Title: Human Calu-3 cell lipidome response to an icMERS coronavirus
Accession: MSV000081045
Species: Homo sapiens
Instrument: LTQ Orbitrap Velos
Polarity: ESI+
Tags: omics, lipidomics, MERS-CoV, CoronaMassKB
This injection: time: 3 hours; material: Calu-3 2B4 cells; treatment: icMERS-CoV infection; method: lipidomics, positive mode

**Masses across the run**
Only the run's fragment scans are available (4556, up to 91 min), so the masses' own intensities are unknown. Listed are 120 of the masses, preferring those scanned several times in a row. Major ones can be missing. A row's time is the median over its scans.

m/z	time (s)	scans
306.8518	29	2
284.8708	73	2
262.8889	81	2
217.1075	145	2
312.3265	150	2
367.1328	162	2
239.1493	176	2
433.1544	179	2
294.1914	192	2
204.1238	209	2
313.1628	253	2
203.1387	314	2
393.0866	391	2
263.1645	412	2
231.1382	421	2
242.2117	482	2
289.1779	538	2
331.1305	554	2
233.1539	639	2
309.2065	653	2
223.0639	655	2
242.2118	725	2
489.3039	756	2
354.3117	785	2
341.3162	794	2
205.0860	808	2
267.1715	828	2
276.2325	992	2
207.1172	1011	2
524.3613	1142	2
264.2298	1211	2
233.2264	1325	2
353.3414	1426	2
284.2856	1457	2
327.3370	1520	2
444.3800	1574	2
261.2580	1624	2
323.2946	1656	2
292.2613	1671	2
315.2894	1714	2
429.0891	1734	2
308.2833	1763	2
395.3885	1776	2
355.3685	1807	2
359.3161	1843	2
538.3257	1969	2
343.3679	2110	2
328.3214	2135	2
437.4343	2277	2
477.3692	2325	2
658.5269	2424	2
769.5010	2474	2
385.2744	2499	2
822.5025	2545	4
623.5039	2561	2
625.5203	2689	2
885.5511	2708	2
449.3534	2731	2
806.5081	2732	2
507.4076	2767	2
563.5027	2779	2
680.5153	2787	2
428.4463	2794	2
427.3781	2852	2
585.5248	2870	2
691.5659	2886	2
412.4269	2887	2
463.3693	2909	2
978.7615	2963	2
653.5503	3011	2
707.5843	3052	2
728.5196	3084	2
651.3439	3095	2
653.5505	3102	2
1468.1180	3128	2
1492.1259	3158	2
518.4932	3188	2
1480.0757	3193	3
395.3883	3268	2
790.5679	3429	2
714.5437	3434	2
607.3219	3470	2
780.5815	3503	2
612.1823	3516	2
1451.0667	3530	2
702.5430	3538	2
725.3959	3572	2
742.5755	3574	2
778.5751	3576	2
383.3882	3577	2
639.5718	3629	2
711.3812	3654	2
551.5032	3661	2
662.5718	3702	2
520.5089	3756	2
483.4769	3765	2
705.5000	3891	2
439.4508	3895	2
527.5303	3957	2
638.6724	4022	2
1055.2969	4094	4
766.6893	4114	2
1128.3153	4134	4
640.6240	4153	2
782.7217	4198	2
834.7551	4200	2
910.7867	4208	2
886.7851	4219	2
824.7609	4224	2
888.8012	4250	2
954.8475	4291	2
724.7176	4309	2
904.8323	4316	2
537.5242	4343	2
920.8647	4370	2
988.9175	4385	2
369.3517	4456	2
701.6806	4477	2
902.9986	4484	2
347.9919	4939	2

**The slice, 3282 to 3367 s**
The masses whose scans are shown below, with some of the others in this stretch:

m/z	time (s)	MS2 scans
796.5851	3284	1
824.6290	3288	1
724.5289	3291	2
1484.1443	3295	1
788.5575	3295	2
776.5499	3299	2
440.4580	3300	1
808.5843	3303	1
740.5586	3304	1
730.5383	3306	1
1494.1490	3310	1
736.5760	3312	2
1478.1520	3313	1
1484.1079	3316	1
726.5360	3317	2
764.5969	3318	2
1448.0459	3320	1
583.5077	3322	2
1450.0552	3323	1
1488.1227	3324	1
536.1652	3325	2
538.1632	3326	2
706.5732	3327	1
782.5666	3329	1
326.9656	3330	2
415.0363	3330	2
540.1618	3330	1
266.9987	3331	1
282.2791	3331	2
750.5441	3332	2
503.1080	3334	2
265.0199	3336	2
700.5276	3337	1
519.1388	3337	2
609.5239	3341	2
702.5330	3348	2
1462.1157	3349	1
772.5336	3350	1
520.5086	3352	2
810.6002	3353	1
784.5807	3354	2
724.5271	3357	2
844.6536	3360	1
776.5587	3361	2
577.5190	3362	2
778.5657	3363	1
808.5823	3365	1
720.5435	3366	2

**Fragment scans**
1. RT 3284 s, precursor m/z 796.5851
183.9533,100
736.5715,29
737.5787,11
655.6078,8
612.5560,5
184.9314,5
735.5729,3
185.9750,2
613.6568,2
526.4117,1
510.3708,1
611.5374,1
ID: Best ion formula, uncertain: C45H83NO8P+. A better scan would help confirm this. Some main peaks are unassigned, so the spectrum may be mixed.

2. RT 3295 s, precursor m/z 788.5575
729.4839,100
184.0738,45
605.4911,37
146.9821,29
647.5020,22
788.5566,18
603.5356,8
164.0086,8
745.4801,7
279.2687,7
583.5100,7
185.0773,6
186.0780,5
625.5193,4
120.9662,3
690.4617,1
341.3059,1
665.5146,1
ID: Likely the lipid PC O-36:5 (C44H80NO7P, [M+Na]+). Estimated probability 0.88.
Peak assignments:
  788.5566: precursor
  729.4839: C41H71NaO7P+ (loss of C3H9N)
  583.5100: C39H67O3+
  279.2687: C19H35O+
  164.0086: C2H8NNaO4P+
  146.9821: C2H5NaO4P+

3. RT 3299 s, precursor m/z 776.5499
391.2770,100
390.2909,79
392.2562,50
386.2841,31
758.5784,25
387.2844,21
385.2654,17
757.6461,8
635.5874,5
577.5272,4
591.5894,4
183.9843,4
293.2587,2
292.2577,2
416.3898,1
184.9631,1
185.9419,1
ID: Best ion formula, uncertain: C45H77NO7P+. What was isolated is the M+2 isotope of that ion. Estimated probability 0.78.

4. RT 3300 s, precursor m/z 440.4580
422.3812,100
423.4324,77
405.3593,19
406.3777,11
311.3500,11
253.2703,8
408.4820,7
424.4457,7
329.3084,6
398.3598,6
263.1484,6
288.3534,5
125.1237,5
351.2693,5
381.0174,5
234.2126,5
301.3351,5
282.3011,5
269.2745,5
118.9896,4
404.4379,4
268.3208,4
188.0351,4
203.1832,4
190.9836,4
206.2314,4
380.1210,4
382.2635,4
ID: Best ion formula, uncertain: C27H58N3O+. A better scan would help confirm this. Some main peaks are unassigned, so the spectrum may be mixed.

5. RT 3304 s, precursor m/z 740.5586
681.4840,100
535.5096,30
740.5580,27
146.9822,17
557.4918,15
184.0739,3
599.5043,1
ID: Tentatively the lipid PC O-32:1 (C40H80NO7P, [M+Na]+). Estimated probability 0.55.
Peak assignments:
  740.5580: precursor
  681.4840: C37H71NaO7P+ (loss of C3H9N)
  535.5096: C35H67O3+
  146.9822: C2H5NaO4P+

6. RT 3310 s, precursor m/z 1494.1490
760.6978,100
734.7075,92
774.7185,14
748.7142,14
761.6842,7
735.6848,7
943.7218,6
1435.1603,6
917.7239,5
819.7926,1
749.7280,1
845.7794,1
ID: Best ion formula, uncertain: C80H164N2NaO16P2+. Another ion of the same compound would help confirm this. Some main peaks are unassigned, so the spectrum may be mixed.

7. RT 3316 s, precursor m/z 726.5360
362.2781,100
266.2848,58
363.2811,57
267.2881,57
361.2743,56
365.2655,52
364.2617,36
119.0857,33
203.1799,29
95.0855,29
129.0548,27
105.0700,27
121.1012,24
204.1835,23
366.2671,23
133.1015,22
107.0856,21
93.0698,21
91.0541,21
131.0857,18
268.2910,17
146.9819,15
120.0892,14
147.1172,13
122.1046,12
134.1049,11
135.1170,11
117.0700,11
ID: Best ion formula, uncertain: C41H75NO7P+. What was isolated is the M+2 isotope of that ion. Estimated probability 0.64.

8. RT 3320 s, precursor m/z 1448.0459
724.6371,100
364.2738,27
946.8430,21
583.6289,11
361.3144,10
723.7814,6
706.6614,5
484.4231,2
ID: Best ion formula, uncertain: C82H149N2O14P2+. Another ion of the same compound would help confirm this. Some main peaks are unassigned, so the spectrum may be mixed.

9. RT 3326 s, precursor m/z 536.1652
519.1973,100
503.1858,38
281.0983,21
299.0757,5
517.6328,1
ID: Likely siloxane background ion. A better scan would help confirm this. Estimated probability 0.93.

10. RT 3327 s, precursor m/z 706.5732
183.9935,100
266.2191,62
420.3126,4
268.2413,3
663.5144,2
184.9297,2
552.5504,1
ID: Best ion formula, uncertain: C39H81NO7P+. A better scan would help confirm this.

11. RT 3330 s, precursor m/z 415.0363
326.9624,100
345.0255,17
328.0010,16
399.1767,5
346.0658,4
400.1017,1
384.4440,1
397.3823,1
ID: Likely inorganic or metal-containing ion. Estimated probability 0.80.

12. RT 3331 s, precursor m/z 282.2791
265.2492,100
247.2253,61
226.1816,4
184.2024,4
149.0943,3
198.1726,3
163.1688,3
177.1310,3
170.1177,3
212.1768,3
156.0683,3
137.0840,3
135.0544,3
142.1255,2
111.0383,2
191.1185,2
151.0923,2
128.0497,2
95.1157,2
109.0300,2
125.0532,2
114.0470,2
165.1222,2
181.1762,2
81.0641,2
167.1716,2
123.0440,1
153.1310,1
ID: Best ion formula, uncertain: C18H36NO+.

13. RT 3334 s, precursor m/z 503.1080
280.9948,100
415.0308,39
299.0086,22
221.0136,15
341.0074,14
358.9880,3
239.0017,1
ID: Likely siloxane background ion. A better scan would help confirm this. Estimated probability 0.93.

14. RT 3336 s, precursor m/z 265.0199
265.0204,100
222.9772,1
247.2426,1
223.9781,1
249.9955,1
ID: Likely inorganic or metal-containing ion. Estimated probability 0.80.

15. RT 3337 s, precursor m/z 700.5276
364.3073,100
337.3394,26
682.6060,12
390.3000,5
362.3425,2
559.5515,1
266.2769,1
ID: Best ion formula, uncertain: C39H75NO7P+. A better scan would help confirm this.

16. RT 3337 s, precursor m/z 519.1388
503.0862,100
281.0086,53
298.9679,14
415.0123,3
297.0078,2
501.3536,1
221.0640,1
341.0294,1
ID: Likely siloxane background ion. A better scan would help confirm this. Estimated probability 0.93.

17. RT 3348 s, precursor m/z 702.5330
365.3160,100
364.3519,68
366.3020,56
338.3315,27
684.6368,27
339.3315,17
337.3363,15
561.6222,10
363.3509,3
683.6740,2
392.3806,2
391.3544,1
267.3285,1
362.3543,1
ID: Best ion formula, uncertain: C39H75NO7P+. What was isolated is the M+2 isotope of that ion.

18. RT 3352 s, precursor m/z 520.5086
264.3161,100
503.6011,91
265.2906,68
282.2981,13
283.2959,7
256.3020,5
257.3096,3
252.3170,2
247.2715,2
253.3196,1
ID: Best ion formula, uncertain: C34H66NO2+. Some main peaks are unassigned, so the spectrum may be mixed.

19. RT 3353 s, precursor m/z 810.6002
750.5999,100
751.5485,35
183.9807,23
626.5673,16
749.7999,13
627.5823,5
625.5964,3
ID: Best ion formula, uncertain: C46H85NO8P+.

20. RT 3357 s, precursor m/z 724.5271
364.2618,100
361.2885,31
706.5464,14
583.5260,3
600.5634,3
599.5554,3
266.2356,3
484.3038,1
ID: Best ion formula, uncertain: C41H75NO7P+. Estimated probability 0.81. Class: Glycerophospholipids.
Peak assignments:
  364.2618: C18H39NO4P+

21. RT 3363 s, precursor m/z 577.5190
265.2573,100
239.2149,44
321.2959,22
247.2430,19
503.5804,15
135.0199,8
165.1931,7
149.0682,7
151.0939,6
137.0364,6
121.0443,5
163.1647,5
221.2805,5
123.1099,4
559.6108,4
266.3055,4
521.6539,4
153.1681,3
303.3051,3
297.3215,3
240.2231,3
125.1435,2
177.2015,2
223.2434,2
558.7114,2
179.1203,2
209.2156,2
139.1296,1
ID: Best ion formula, uncertain: C37H69O4+.

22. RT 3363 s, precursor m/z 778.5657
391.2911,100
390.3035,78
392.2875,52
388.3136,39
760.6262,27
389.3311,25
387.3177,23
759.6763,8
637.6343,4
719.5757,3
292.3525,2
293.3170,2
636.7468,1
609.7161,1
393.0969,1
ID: Best ion formula, uncertain: C45H79NO7P+. What was isolated is the M+2 isotope of that ion.

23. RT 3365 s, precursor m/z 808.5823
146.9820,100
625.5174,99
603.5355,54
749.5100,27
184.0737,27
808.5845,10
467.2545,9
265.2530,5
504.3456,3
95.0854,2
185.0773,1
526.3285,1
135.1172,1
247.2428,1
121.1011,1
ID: Tentatively the lipid PC 36:2 (C44H84NO8P, [M+Na]+). A better scan would help confirm this. Estimated probability 0.58.
Peak assignments:
  808.5845: precursor
  749.5100: C41H75NaO8P+ (loss of C3H9N)
  467.2545: C23H41NaO6P+
  265.2530: C18H33O+
  146.9820: C2H5NaO4P+

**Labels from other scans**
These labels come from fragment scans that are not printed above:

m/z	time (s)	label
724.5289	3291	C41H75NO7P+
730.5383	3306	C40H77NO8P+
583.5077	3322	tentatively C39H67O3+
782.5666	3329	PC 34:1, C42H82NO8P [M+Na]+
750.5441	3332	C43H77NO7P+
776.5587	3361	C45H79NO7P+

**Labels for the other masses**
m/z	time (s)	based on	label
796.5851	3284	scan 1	tentatively C45H83NO8P+ (the spectrum may be mixed)
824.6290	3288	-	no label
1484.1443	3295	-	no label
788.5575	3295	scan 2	likely PC O-36:5, C44H80NO7P [M+Na]+
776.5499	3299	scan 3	perhaps an isotope peak of C45H77NO7P+
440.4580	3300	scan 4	tentatively C27H58N3O+ (the spectrum may be mixed)
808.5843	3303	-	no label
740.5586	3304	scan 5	tentatively PC O-32:1, C40H80NO7P [M+Na]+
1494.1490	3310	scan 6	tentatively C80H164N2NaO16P2+ (the spectrum may be mixed)
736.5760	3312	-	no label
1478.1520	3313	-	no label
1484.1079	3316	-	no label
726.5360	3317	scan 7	perhaps an isotope peak of C41H75NO7P+
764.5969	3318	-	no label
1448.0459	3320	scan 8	tentatively C82H149N2O14P2+ (the spectrum may be mixed)
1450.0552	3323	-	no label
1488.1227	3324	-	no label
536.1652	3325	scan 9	probably a siloxane background ion
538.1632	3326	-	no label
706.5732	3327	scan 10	tentatively C39H81NO7P+
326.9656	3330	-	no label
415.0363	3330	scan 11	probably an inorganic or metal-containing ion
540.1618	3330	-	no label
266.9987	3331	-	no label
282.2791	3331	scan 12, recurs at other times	tentatively C18H36NO+ (perhaps background, or a peak's tail)
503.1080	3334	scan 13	probably a siloxane background ion
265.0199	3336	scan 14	probably an inorganic or metal-containing ion
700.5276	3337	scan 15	tentatively C39H75NO7P+
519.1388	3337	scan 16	probably a siloxane background ion
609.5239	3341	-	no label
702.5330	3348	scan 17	perhaps an isotope peak of C39H75NO7P+
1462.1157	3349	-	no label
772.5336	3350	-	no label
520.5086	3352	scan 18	tentatively C34H66NO2+ (the spectrum may be mixed)
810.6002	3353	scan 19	tentatively C46H85NO8P+
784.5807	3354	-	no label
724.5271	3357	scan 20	tentatively C41H75NO7P+
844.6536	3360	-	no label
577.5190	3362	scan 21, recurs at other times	tentatively C37H69O4+ (perhaps background, or a peak's tail)
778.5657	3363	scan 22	perhaps an isotope peak of C45H79NO7P+
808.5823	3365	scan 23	tentatively PC 36:2, C44H84NO8P [M+Na]+
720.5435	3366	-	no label